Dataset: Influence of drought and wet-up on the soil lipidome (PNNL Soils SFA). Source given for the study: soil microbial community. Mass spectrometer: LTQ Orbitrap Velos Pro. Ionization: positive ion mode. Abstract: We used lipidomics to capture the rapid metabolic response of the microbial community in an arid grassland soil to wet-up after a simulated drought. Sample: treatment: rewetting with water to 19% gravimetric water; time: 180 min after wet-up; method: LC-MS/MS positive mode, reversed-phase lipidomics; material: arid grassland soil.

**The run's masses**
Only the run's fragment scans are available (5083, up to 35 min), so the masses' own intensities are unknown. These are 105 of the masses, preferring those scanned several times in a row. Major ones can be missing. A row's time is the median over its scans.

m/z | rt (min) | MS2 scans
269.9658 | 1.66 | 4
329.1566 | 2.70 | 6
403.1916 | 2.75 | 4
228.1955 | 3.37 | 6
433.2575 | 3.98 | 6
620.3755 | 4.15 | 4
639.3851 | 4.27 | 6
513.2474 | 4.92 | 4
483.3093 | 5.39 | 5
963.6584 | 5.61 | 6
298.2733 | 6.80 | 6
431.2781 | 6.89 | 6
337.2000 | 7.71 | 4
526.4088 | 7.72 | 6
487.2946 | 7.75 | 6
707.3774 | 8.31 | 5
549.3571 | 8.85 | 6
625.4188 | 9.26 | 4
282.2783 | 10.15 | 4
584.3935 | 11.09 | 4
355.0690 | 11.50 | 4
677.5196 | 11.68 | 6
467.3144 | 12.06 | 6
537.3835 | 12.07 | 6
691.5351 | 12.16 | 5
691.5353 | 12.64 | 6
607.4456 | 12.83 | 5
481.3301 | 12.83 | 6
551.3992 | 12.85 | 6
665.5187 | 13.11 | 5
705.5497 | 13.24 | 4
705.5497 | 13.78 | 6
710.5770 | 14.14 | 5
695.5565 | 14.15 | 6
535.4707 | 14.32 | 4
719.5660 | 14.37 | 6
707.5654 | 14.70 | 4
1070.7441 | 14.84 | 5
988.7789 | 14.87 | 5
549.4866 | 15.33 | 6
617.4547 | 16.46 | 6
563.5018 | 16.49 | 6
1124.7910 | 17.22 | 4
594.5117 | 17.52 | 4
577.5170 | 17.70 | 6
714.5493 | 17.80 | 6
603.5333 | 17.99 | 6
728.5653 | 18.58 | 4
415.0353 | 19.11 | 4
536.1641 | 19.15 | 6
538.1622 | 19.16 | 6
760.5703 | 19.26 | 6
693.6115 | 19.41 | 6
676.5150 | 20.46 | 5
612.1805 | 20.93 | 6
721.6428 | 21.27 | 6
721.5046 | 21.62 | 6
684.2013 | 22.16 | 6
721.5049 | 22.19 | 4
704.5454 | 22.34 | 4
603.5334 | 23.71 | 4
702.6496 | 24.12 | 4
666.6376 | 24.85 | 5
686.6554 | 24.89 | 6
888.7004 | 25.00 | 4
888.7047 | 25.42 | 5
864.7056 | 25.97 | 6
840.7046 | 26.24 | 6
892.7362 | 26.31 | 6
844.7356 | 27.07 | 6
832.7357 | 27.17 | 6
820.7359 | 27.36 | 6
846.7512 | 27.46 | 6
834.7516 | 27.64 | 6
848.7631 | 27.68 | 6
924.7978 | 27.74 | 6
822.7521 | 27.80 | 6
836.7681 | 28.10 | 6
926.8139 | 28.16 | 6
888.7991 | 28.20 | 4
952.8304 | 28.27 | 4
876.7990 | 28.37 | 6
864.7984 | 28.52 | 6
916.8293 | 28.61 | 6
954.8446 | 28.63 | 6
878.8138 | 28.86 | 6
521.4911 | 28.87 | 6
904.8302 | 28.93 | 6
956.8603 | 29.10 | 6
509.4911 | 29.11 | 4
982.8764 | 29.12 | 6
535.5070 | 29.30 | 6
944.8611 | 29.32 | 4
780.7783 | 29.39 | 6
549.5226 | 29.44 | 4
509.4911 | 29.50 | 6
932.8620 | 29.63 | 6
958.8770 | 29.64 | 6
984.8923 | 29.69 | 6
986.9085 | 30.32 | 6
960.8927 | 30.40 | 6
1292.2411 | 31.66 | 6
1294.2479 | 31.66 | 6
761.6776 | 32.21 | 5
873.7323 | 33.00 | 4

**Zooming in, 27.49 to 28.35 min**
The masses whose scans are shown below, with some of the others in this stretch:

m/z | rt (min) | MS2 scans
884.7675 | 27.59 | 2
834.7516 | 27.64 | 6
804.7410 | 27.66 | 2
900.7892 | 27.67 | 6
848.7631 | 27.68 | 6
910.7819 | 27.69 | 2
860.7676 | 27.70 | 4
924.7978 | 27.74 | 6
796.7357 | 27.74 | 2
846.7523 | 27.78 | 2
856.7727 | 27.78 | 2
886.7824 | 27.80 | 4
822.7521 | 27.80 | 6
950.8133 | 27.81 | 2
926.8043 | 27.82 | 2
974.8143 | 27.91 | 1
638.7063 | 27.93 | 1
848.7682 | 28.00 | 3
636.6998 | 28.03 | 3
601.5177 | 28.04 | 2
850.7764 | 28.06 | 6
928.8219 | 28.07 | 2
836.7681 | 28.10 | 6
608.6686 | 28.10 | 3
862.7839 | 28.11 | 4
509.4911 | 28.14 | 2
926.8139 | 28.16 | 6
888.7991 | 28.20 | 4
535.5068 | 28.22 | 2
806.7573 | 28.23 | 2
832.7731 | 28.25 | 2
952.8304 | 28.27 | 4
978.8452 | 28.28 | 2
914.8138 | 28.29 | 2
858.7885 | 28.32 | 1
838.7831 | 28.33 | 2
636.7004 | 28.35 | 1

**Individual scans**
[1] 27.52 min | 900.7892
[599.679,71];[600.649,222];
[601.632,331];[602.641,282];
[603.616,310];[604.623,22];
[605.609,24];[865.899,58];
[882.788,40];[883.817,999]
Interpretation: Composition C57H104NO6+; not identified further. What was isolated is the M+2 isotope of that ion.

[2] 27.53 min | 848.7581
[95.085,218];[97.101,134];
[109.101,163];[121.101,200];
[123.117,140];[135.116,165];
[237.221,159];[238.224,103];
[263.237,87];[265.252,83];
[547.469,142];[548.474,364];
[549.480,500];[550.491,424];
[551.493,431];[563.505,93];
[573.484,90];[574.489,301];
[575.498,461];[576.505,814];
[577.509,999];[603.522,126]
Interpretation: Ion formula probably C53H100NO6+. What was isolated is the M+2 isotope of that ion.

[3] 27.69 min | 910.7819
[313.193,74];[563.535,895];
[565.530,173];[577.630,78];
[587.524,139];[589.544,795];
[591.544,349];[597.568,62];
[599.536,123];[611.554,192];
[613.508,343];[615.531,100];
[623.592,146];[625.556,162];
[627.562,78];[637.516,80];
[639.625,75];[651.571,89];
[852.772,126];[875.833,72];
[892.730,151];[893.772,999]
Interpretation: Ion formula probably C58H104NO6+.

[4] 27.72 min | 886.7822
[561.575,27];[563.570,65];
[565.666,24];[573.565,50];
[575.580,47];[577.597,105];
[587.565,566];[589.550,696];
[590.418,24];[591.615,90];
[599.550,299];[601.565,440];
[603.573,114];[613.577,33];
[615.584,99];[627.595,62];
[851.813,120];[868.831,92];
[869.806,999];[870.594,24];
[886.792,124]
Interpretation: Ion formula probably C56H104NO6+.

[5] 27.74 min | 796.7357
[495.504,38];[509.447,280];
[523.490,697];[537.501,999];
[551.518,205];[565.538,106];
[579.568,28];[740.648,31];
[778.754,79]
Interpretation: Composition C49H98NO6+; not identified further. This scan alone may not settle the call.

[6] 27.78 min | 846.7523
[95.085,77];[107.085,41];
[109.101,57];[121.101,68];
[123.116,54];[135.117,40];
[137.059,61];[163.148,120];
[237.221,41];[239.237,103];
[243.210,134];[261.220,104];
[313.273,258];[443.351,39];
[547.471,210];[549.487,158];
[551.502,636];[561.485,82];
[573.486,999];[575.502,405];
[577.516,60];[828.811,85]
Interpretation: [M+NH4]+ of TG 50:3, C53H96O6 (rule-based lipid annotation).
Peak assignments: 577.516 C37H69O4+; 575.502 C37H67O4+; 573.486 C37H65O4+; 561.485 C36H65O4+; 551.502 C35H67O4+; 549.487 C35H65O4+; 547.471 C35H63O4+; 313.273 C19H37O3+; 261.220 C18H29O+; 243.210 C18H27+; 239.237 C16H31O+; 237.221 C16H29O+; 163.148 C12H19+; 137.059 C8H9O2+; 135.117 C10H15+; 123.116 C9H15+; 121.101 C9H13+; 109.101 C8H13+; 107.085 C8H11+; 95.085 C7H11+

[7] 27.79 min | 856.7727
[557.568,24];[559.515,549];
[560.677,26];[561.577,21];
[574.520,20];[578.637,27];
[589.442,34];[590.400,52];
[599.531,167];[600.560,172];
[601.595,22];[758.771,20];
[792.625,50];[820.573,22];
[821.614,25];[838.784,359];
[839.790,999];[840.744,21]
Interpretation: Ion formula probably C55H102NO5+.

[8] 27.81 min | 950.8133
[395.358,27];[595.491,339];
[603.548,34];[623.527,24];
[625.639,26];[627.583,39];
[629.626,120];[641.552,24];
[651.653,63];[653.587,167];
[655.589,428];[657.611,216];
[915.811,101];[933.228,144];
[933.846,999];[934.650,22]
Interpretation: Ion formula probably C61H108NO6+.

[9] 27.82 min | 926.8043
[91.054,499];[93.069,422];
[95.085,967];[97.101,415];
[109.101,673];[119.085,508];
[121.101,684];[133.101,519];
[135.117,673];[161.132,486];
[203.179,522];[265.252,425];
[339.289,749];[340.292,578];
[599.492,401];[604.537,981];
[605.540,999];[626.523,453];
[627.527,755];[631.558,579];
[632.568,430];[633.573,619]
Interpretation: Ion formula probably C59H106NO6+. What was isolated is the M+2 isotope of that ion.

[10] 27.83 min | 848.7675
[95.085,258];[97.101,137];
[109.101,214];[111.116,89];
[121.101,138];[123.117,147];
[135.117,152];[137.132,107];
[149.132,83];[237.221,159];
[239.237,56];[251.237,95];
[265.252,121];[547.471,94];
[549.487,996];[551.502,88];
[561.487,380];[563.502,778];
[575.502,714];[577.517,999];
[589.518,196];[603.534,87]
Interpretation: [M+NH4]+ of TG 50:2, C53H98O6 (rule-based lipid annotation). Sum composition; the individual chains are not resolved.
Peak assignments: 603.534 C39H71O4+; 589.518 C38H69O4+; 577.517 C37H69O4+; 575.502 C37H67O4+; 563.502 C36H67O4+; 561.487 C36H65O4+; 551.502 C35H67O4+; 549.487 C35H65O4+; 547.471 C35H63O4+; 265.252 C18H33O+; 251.237 C17H31O+; 239.237 C16H31O+; 237.221 C16H29O+; 149.132 C11H17+; 137.132 C10H17+; 135.117 C10H15+; 123.117 C9H15+; 121.101 C9H13+; 111.116 C8H15+; 109.101 C8H13+; 97.101 C7H13+; 95.085 C7H11+

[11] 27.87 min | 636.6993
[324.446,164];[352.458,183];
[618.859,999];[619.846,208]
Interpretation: Likely inorganic or metal-containing ion. This scan alone may not settle the call.

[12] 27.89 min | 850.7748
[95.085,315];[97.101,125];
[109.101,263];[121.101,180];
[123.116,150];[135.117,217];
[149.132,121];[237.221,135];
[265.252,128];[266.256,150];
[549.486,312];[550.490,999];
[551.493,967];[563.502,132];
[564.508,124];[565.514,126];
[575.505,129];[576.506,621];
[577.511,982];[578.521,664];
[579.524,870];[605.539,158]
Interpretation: Composition C53H102NO6+; not identified further. What was isolated is the M+2 isotope of that ion.

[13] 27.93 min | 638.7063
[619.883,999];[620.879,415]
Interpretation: Likely inorganic or metal-containing ion. This scan alone may not settle the call.

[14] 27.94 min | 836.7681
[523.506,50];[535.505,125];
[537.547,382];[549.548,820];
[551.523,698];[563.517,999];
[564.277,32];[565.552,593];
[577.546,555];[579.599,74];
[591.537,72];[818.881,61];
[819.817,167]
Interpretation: Ion formula probably C52H102NO6+.
Peak assignments: 565.552 C37H73O3+; 535.505 C35H67O3+; 523.506 C34H67O3+

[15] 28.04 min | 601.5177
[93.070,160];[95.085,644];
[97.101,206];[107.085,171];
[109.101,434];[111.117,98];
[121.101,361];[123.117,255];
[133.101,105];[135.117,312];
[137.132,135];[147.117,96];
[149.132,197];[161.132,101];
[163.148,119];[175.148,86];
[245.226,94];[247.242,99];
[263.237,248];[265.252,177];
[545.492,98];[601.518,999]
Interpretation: Ion formula probably C39H69O4+.
Peak assignments: 601.518 C39H69O4+ precursor; 545.492 C36H65O3+ (loss of C3H4O); 265.252 C18H33O+; 263.237 C18H31O+; 247.242 C18H31+; 245.226 C18H29+; 175.148 C13H19+; 163.148 C12H19+; 161.132 C12H17+; 149.132 C11H17+; 147.117 C11H15+; 137.132 C10H17+; 135.117 C10H15+; 133.101 C10H13+; 123.117 C9H15+; 121.101 C9H13+; 111.117 C8H15+; 109.101 C8H13+; 107.085 C8H11+; 97.101 C7H13+; 95.085 C7H11+; 93.070 C7H9+

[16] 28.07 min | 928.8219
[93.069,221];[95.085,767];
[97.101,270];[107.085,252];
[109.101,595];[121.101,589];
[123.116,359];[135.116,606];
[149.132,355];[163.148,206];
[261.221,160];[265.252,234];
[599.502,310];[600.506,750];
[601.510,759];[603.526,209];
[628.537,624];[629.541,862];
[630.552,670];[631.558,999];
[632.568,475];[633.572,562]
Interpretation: Composition C59H108NO6+; not identified further. What was isolated is the M+2 isotope of that ion.

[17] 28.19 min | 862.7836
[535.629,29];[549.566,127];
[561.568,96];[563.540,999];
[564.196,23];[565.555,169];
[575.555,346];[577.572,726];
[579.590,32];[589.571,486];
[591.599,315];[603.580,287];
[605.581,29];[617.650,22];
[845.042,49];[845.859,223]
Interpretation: Ion formula probably C54H104NO6+.

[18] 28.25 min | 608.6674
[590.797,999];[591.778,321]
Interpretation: Likely inorganic or metal-containing ion.

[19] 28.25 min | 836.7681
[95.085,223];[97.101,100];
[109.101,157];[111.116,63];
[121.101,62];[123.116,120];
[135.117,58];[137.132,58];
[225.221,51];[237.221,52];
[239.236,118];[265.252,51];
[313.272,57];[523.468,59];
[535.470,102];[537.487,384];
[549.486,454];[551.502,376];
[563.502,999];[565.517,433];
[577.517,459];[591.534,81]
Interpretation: triacylglycerol; TG 49:1; C52H98O6; [M+NH4]+.
Peak assignments: 591.534 C38H71O4+; 577.517 C37H69O4+; 565.517 C36H69O4+; 563.502 C36H67O4+; 551.502 C35H67O4+; 549.486 C35H65O4+; 537.487 C34H65O4+; 535.470 C34H63O4+; 313.272 C19H37O3+; 265.252 C18H33O+; 239.236 C16H31O+; 237.221 C16H29O+; 225.221 C15H29O+; 137.132 C10H17+; 135.117 C10H15+; 123.116 C9H15+; 121.101 C9H13+; 111.116 C8H15+; 109.101 C8H13+; 97.101 C7H13+; 95.085 C7H11+

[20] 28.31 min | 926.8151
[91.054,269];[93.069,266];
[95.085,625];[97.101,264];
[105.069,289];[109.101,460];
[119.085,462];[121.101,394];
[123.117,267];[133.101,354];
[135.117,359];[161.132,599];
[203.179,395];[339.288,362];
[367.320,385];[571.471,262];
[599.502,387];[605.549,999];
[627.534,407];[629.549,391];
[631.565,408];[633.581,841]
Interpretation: [M+NH4]+ of TG 56:5, C59H104O6 (rule-based lipid annotation). Sum composition; the individual chains are not resolved.
Peak assignments: 633.581 C41H77O4+; 631.565 C41H75O4+; 629.549 C41H73O4+; 627.534 C41H71O4+; 605.549 C39H73O4+; 599.502 C39H67O4+; 571.471 C37H63O4+; 367.320 C23H43O3+; 339.288 C21H39O3+; 203.179 C15H23+; 161.132 C12H17+; 135.117 C10H15+; 133.101 C10H13+; 123.117 C9H15+; 121.101 C9H13+; 119.085 C9H11+; 109.101 C8H13+; 105.069 C8H9+; 97.101 C7H13+; 95.085 C7H11+; 93.069 C7H9+; 91.054 C7H7+

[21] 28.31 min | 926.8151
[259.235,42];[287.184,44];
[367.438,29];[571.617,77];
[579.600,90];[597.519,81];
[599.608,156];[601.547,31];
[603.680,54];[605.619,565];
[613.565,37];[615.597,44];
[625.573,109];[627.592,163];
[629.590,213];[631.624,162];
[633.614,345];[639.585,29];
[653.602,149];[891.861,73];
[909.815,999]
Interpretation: Composition C59H108NO6+; not identified further.
Peak assignments: 909.815 C59H107NO5+•; 633.614 C42H81O3+; 627.592 C39H79O5+; 625.573 C39H77O5+; 605.619 C41H81O2+; 603.680 C43H87+; 599.608 C42H79O+; 597.519 C40H69O3+; 571.617 C41H79+; 287.184 C15H27O5+

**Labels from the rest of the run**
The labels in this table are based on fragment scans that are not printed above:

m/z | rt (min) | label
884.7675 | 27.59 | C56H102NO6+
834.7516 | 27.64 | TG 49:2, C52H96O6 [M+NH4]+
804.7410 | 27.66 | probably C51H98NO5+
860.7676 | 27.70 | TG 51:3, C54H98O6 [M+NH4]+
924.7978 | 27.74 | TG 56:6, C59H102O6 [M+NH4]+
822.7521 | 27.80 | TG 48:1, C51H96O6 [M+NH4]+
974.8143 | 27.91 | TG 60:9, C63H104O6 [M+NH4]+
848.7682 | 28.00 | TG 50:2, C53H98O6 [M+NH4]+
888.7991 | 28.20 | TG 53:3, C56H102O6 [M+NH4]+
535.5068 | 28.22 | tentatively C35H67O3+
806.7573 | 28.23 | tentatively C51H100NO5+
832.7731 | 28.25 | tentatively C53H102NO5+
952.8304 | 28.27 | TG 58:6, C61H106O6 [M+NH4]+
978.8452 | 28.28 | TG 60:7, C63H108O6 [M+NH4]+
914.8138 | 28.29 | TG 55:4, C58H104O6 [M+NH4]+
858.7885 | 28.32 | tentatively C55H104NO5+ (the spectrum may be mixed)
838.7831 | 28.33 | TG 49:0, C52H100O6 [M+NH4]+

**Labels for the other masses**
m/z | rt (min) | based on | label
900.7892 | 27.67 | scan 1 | perhaps an isotope peak of C57H104NO6+
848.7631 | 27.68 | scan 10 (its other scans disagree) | TG 50:2, C53H98O6 [M+NH4]+
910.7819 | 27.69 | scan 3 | tentatively C58H104NO6+
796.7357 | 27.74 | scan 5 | probably C49H98NO6+
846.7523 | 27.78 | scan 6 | TG 50:3, C53H96O6 [M+NH4]+
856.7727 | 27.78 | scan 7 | tentatively C55H102NO5+
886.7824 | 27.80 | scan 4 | tentatively C56H104NO6+
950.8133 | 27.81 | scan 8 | tentatively C61H108NO6+
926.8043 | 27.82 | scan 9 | perhaps an isotope peak of C59H106NO6+
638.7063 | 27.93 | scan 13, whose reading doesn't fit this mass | unlabelled
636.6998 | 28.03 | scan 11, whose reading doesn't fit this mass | unlabelled
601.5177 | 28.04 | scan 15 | tentatively C39H69O4+
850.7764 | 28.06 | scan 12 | perhaps an isotope peak of C53H102NO6+
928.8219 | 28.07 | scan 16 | perhaps an isotope peak of C59H108NO6+
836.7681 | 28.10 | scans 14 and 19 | TG 49:1, C52H98O6 [M+NH4]+
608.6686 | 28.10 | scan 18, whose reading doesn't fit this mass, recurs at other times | unlabelled (perhaps background, or a peak's tail)
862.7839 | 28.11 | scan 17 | tentatively C54H104NO6+
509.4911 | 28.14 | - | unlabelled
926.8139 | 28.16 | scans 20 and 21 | TG 56:5, C59H104O6 [M+NH4]+
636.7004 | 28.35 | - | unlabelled